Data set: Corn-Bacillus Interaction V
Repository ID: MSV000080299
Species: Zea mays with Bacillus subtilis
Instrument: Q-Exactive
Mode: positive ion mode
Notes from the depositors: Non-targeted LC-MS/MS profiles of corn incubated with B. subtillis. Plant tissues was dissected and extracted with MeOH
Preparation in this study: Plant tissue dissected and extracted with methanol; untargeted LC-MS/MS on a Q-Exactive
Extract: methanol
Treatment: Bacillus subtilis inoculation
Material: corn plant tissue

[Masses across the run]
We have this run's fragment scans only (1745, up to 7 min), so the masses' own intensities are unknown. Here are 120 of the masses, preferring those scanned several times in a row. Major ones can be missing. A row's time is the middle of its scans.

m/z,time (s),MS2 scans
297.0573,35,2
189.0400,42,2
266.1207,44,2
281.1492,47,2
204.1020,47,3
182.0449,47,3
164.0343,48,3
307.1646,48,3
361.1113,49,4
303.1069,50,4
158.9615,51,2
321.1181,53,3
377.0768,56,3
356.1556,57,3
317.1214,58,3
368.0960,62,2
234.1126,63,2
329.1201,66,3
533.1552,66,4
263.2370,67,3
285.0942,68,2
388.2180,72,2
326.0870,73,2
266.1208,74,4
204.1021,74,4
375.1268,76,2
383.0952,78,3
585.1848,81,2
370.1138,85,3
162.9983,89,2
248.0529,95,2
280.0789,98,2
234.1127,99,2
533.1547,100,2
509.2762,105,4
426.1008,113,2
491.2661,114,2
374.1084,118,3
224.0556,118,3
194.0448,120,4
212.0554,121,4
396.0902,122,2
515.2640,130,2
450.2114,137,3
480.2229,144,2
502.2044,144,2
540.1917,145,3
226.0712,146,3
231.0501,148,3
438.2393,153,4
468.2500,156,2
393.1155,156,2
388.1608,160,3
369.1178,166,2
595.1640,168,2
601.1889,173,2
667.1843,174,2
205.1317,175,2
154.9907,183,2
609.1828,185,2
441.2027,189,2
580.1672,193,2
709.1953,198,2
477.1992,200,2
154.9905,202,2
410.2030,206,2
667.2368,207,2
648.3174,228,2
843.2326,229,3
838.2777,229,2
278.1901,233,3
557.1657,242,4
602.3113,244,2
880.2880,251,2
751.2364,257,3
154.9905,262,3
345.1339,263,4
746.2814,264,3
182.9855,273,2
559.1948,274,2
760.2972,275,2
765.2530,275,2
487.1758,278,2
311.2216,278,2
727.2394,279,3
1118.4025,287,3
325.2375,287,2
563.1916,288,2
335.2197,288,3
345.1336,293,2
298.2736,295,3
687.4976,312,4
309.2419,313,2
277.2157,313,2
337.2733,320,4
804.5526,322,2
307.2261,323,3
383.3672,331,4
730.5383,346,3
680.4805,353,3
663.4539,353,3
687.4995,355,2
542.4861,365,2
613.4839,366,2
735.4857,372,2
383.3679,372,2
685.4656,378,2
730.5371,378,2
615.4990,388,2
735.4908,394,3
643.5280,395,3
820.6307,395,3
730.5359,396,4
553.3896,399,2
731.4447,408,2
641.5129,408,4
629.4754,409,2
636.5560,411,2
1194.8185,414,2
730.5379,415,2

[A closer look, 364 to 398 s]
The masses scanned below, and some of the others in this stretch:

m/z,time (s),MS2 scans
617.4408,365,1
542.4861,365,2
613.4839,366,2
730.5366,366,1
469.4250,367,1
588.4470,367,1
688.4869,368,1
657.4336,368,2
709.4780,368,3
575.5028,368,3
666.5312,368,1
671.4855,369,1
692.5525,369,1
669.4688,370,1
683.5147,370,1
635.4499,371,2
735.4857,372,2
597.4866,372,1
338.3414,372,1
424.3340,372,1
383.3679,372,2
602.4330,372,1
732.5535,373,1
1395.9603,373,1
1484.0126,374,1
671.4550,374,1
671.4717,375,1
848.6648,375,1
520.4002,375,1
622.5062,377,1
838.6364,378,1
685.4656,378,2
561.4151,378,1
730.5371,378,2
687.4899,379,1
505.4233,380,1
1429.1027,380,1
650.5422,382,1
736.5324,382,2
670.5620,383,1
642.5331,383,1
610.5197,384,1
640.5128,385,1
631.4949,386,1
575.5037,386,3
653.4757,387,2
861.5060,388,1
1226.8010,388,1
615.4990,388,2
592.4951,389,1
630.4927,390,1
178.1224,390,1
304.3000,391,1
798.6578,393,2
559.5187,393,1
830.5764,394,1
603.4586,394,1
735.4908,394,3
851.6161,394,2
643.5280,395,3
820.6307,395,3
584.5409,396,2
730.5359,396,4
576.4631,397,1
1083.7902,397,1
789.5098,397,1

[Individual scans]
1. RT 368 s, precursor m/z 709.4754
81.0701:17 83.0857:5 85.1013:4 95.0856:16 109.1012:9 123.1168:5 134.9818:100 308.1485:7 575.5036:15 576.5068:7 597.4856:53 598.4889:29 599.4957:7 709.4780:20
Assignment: C38H71NaO8P+; most likely C38H71O8P as [M+Na]+. No structure assigned. Class: Glycerophospholipids.
Possible structures for C38H71O8P [M+Na]+ (probability): CCCCCC=CCC=CCCCCCCCC(=O)OC(COC(=O)CCCCCCCCCCCCCCC)COP(=O)(O)OC, p=0.21 | CCCC=CCC=CCCCCCCCC(=O)OC(COC(=O)CCCCCCCCCCCCCCCCC)COP(=O)(O)OC, p=0.04 | CCCCCC=CCC=CCCCCCCCCCC(=O)OC(COC(=O)CCCCCCCCCCCCC)COP(=O)(O)OC, p=0.03 | CCCCCCC=CCC=CCCCCCCCC(=O)OC(COC(=O)CCCCCCCCCCCCCC)COP(=O)(O)OC, p=0.03 | none of these, p=0.69
Assigned peaks: m/z 81.0701 C6H9+ | m/z 83.0857 C6H11+ | m/z 85.1013 C6H13+ | m/z 95.0856 C7H11+ | m/z 109.1012 C8H13+ | m/z 123.1168 C9H15+ | m/z 134.9818 CH5NaO4P+ | m/z 709.4780 precursor

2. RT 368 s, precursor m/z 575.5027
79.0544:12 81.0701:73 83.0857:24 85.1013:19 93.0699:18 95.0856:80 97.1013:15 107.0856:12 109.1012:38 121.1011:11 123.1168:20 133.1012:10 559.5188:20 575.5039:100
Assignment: C37H67O4+; most likely C37H68O5 as [M+H-H2O]+. No structure assigned. Class: Glycerolipids.
Assigned peaks: m/z 79.0544 C6H7+ | m/z 81.0701 C6H9+ | m/z 83.0857 C6H11+ | m/z 85.1013 C6H13+ | m/z 93.0699 C7H9+ | m/z 95.0856 C7H11+ | m/z 97.1013 C7H13+ | m/z 107.0856 C8H11+ | m/z 109.1012 C8H13+ | m/z 121.1011 C9H13+ | m/z 123.1168 C9H15+ | m/z 133.1012 C10H13+ | m/z 575.5039 precursor

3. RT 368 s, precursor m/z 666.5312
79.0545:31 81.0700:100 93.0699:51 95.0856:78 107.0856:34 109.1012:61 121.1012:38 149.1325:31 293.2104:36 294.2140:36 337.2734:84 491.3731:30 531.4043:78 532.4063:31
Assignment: Ion formula probably C39H72NO7+. This ion alone may not settle the call.
Assigned peaks: m/z 79.0545 C6H7+ | m/z 81.0700 C6H9+ | m/z 93.0699 C7H9+ | m/z 95.0856 C7H11+ | m/z 107.0856 C8H11+ | m/z 109.1012 C8H13+ | m/z 121.1012 C9H13+ | m/z 149.1325 C11H17+ | m/z 293.2104 C18H29O3+ | m/z 337.2734 C21H37O3+ | m/z 491.3731 C30H51O5+

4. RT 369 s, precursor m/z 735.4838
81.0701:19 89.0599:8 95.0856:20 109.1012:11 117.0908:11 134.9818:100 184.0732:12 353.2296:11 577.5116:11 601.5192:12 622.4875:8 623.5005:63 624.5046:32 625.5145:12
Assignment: By mass alone: 109.1012 C8H13+, 95.0856 C7H11+, 89.0599 C4H9O2+, 81.0701 C6H9+.

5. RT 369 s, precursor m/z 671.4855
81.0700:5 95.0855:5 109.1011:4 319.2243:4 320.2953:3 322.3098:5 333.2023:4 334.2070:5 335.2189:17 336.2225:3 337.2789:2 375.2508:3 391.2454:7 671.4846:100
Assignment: Ion formula probably C39H68NaO7+.
Assigned peaks: m/z 81.0700 C6H9+ | m/z 95.0855 C7H11+ | m/z 109.1011 C8H13+ | m/z 319.2243 C18H32NaO3+ | m/z 333.2023 C18H30NaO4+ | m/z 335.2189 C18H32NaO4+ | m/z 375.2508 C21H36NaO4+ | m/z 391.2454 C21H36NaO5+ | m/z 671.4846 precursor

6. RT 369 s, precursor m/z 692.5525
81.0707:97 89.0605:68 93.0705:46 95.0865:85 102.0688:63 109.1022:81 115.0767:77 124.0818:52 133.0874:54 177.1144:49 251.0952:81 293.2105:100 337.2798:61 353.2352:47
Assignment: By mass alone: 93.0705 C7H9+, 89.0605 C4H9O2+. Often a marker: 89.0605 (polyethylene glycol unit); isomers are possible.

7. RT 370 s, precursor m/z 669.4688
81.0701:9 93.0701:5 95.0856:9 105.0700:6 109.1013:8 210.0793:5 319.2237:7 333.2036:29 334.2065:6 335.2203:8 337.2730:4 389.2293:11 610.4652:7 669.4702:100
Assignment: By mass alone: 109.1013 C8H13+, 105.0700 C8H9+, 95.0856 C7H11+, 93.0701 C7H9+, 81.0701 C6H9+.

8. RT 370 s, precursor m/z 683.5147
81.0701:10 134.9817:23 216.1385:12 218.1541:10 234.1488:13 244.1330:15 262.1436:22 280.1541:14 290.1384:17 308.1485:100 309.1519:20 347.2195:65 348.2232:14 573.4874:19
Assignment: By mass alone: 81.0701 C6H9+.

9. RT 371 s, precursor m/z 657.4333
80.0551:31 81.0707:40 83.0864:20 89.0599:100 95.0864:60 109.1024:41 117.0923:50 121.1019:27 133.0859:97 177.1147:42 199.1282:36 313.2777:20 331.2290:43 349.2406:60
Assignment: By mass alone: 133.0859 C6H13O3+, 121.1019 C9H13+, 89.0599 C4H9O2+, 81.0707 C6H9+. Often a marker: 133.0859 (polyethylene glycol unit), 89.0599 (polyethylene glycol unit); isomers are possible.

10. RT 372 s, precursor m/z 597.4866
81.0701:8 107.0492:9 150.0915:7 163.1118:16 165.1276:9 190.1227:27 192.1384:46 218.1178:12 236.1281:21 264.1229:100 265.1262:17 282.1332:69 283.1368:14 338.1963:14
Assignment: Ion formula C39H65O4+; adduct and structure open. This scan alone may not settle the call. Some main peaks are unassigned, so the spectrum may be mixed.

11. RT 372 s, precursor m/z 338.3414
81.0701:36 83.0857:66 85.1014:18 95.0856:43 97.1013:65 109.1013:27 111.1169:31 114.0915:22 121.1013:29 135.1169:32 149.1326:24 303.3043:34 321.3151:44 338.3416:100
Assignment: C22H44NO+; most likely C22H43NO as [M+H]+. No structure assigned. Class: Fatty Acyls.
Assigned peaks: m/z 81.0701 C6H9+ | m/z 83.0857 C6H11+ | m/z 85.1014 C6H13+ | m/z 95.0856 C7H11+ | m/z 97.1013 C7H13+ | m/z 109.1013 C8H13+ | m/z 111.1169 C8H15+ | m/z 114.0915 C6H12NO+ | m/z 121.1013 C9H13+ | m/z 135.1169 C10H15+ | m/z 149.1326 C11H17+ | m/z 303.3043 C22H39+ (H2O + NH3 lost) | m/z 321.3151 C22H41O+ (NH3 lost) | m/z 338.3416 precursor

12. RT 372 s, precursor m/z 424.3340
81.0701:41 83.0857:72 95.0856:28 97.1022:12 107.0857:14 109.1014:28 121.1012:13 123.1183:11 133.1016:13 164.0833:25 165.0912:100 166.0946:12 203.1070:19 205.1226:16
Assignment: Formula candidates: C25H47NO2P+ 0.10. By mass alone: 133.1016 C10H13+, 121.1012 C9H13+, 109.1014 C8H13+, 107.0857 C8H11+, 95.0856 C7H11+, 83.0857 C6H11+, 81.0701 C6H9+.

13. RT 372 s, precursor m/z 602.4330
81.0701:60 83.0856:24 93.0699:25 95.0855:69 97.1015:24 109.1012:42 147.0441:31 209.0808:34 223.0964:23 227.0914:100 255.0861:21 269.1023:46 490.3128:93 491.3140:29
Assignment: By mass alone: 109.1012 C8H13+, 97.1015 C7H13+, 95.0855 C7H11+, 93.0699 C7H9+, 83.0856 C6H11+, 81.0701 C6H9+.

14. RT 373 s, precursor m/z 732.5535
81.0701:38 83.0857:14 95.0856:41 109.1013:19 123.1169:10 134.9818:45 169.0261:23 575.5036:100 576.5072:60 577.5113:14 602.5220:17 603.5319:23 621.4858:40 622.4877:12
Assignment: Ion formula probably C40H79NO8P+.
Assigned peaks: m/z 81.0701 C6H9+ | m/z 83.0857 C6H11+ | m/z 95.0856 C7H11+ | m/z 109.1013 C8H13+ | m/z 123.1169 C9H15+ | m/z 169.0261 C4H10O5P+ | m/z 575.5036 C37H67O4+ | m/z 621.4858 C34H70O7P+

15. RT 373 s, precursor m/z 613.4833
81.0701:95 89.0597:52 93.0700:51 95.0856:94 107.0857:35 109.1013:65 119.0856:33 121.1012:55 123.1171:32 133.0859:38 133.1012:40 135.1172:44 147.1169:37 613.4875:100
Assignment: C39H64O5, [M+H]+: DG 36:6 or an isomer (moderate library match). Sum composition; the individual chains are not resolved. Belongs to diacylglycerol.
Assigned peaks: m/z 81.0701 C6H9+ | m/z 93.0700 C7H9+ | m/z 95.0856 C7H11+ | m/z 107.0857 C8H11+ | m/z 109.1013 C8H13+ | m/z 119.0856 C9H11+ | m/z 121.1012 C9H13+ | m/z 123.1171 C9H15+ | m/z 133.1012 C10H13+ | m/z 135.1172 C10H15+ | m/z 147.1169 C11H15+ | m/z 613.4875 precursor

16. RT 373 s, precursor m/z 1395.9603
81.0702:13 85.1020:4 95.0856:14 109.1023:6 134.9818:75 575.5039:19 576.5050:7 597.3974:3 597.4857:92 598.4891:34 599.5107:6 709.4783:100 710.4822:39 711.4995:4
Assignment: Ion formula C76H142NaO16P2+; adduct and structure open. This ion alone may not settle the call. Some main peaks are unassigned, so the spectrum may be mixed.

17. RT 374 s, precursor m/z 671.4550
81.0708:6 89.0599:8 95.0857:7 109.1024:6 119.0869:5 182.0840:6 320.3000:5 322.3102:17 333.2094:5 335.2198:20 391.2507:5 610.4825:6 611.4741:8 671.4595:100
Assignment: By mass alone: 95.0857 C7H11+, 89.0599 C4H9O2+. Often a marker: 89.0599 (polyethylene glycol unit); isomers are possible.

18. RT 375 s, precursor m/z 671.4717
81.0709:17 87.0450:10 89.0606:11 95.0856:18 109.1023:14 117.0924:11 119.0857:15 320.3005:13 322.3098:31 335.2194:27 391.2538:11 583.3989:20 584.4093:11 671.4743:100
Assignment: By mass alone: 119.0857 C9H11+, 95.0856 C7H11+.

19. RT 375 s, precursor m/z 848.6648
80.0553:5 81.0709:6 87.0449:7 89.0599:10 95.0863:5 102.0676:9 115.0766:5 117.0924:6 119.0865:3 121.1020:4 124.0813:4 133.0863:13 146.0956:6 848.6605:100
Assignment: By mass alone: 133.0863 C6H13O3+, 121.1020 C9H13+, 95.0863 C7H11+, 89.0599 C4H9O2+. Often a marker: 133.0863 (polyethylene glycol unit), 89.0599 (polyethylene glycol unit); isomers are possible.

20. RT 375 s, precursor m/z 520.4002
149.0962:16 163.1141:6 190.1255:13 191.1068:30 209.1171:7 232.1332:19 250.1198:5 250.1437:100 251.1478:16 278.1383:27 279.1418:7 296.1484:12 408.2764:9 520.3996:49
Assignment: Formula candidates: C31H54NO5+ 0.78. Under C31H54NO5+: assigned ions: 408.2764 C23H38NO5+, 296.1484 C15H22NO5+, 278.1383 C15H20NO4+, 250.1437 C14H20NO3+, 232.1332 C14H18NO2+, 209.1171 C12H17O3+, 191.1068 C12H15O2+, 149.0962 C10H13O+.

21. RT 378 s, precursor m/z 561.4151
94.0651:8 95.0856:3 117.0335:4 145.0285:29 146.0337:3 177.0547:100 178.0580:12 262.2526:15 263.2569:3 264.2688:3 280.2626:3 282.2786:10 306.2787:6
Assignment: C34H57O6+; most likely C34H56O6 as [M+H]+. No structure assigned. Class: Cinnamic acids and derivatives.
Assigned peaks: m/z 145.0285 C9H5O2+ | m/z 177.0547 C10H9O3+

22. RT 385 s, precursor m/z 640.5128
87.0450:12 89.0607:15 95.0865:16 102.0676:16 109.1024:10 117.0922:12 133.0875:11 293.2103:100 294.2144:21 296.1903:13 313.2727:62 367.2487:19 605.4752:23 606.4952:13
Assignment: Ion formula probably C37H70NO7+.
Assigned peaks: m/z 87.0450 C4H7O2+ | m/z 95.0865 C7H11+ | m/z 293.2103 C18H29O3+ | m/z 313.2727 C19H37O3+ | m/z 367.2487 C21H35O5+ | m/z 605.4752 C37H65O6+ (H2O + NH3 lost)

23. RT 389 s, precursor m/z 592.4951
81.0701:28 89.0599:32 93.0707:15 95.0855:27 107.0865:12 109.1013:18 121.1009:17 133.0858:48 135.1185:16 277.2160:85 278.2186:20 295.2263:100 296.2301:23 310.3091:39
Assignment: Ion formula C36H66NO5+; adduct and structure open.
Assigned peaks: m/z 81.0701 C6H9+ | m/z 93.0707 C7H9+ | m/z 95.0855 C7H11+ | m/z 107.0865 C8H11+ | m/z 109.1013 C8H13+ | m/z 121.1009 C9H13+ | m/z 277.2160 C18H29O2+ | m/z 295.2263 C18H31O3+ | m/z 310.3091 C20H40NO+

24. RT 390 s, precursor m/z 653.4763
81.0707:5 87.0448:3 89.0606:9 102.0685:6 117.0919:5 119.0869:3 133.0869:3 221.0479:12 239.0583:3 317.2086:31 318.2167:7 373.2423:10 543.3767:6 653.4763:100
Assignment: Ion formula probably C39H66NaO6+.
Assigned peaks: m/z 81.0707 C6H9+ | m/z 87.0448 C4H7O2+ | m/z 117.0919 C6H13O2+ | m/z 317.2086 C18H30NaO3+ | m/z 653.4763 precursor

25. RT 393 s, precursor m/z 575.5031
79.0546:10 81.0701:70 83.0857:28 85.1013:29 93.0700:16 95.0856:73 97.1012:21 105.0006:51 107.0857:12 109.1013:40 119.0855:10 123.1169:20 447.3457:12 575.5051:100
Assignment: By mass alone: 123.1169 C9H15+, 119.0855 C9H11+, 109.1013 C8H13+, 107.0857 C8H11+, 97.1012 C7H13+, 95.0856 C7H11+, 93.0700 C7H9+, 85.1013 C6H13+, 83.0857 C6H11+, 81.0701 C6H9+, 79.0546 C6H7+.

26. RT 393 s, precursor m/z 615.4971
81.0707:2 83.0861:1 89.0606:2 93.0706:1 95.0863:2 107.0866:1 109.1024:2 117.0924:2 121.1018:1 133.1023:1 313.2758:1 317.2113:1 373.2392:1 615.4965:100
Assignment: C37H68NaO5+; most likely C37H68O5 as [M+Na]+. No structure assigned. This scan alone may not settle the call.
Possible structures for C37H68O5 [M+Na]+ (probability): reticulation-1, CCCCCCCCCCCCC(O)C1CCC(C(O)CCCCCCCCCCCCCCC2=CC(C)OC2=O)O1, p=0.26 | CCCCCCCCCCC(O)C1CCC(C(O)CCCCCCCCCCCCCCCCC2=CC(C)OC2=O)O1, p=0.09 | uvariamicin-I, CCCCCCCCCCCCCCC(O)C1CCC(C(O)CCCCCCCCCCCCC2=CC(C)OC2=O)O1, p=0.06 | Reticulatain 2, CCCCCCCCCCC(O)C1CCC(COCCCCCCCCCCCCCCCCC2=CC(C)OC2=O)O1, p=0.06 | Uvariamicin IV, CCCCCCCCCCCCCCCCC(O)C1CCC(C(O)CCCCCCCCCCC2=CC(C)OC2=O)O1, p=0.05 | none of these, p=0.48
Assigned peaks: m/z 81.0707 C6H9+ | m/z 83.0861 C6H11+ | m/z 93.0706 C7H9+ | m/z 95.0863 C7H11+ | m/z 121.1018 C9H13+ | m/z 317.2113 C20H29O3+ | m/z 615.4965 precursor

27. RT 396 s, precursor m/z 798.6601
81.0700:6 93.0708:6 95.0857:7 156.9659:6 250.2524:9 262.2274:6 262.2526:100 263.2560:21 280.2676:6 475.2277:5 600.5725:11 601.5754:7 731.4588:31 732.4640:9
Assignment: By mass alone: 95.0857 C7H11+, 81.0700 C6H9+.

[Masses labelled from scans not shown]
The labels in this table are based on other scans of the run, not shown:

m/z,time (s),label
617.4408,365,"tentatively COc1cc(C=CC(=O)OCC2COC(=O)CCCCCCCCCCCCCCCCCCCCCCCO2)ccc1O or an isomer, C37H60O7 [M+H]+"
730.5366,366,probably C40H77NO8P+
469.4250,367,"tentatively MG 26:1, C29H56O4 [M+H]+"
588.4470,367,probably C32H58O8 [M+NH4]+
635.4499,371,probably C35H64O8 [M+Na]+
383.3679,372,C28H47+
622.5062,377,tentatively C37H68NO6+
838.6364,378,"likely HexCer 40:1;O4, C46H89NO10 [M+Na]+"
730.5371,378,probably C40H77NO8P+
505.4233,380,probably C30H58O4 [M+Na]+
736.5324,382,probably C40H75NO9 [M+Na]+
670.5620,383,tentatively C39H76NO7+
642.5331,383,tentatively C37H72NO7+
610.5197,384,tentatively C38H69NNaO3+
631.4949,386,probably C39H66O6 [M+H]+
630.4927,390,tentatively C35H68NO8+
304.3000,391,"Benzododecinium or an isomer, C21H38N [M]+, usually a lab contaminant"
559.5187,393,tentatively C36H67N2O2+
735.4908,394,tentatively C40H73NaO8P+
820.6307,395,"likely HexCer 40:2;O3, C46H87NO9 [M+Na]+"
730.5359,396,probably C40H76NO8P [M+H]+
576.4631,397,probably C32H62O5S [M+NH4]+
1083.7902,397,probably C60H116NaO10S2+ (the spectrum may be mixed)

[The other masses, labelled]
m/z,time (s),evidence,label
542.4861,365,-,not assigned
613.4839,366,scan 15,"tentatively DG 36:6 or an isomer, C39H64O5 [M+H]+"
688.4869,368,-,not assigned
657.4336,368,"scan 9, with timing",probably [M+2Na-H]+ of the molecule that gives 635.4499 (C35H64O8)
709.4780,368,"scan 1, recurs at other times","probably C38H71O8P [M+Na]+ (perhaps background, or a peak's tail)"
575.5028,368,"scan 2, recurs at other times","probably C37H68O5 [M+H-H2O]+ (perhaps background, or a peak's tail)"
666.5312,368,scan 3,tentatively C39H72NO7+
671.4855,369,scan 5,tentatively C39H68NaO7+
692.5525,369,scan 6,not assigned
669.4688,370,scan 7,not assigned
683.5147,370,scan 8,not assigned
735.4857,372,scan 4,not assigned
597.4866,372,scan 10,probably C39H65O4+ (the spectrum may be mixed)
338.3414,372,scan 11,probably C22H43NO [M+H]+
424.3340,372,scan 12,not assigned
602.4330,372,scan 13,not assigned
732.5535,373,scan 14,tentatively C40H79NO8P+
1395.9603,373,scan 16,probably C76H142NaO16P2+ (the spectrum may be mixed)
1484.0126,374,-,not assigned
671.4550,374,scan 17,not assigned
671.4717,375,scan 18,not assigned
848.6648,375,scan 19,not assigned
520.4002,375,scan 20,not assigned
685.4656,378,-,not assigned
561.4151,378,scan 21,probably C34H56O6 [M+H]+
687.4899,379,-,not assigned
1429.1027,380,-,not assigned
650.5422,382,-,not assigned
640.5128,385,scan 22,tentatively C37H70NO7+
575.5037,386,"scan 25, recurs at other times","not assigned (perhaps background, or a peak's tail)"
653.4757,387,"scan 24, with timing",probably [M+Na]+ of the molecule that gives 631.4949 (C39H66O6)
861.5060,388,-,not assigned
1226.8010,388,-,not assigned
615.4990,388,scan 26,probably C37H68O5 [M+Na]+
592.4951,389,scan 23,C36H66NO5+
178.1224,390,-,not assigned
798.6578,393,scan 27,not assigned
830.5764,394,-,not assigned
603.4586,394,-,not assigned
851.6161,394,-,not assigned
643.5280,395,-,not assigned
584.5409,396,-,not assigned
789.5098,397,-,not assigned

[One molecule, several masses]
- At 371 s, 2 masses probably come from one molecule, C35H64O8: 635.4499 [M+Na]+ and 657.4336 [M+2Na-H]+.
- At 386 s, 2 masses probably come from one molecule, C39H66O6: 631.4949 [M+H]+ and 653.4757 [M+Na]+.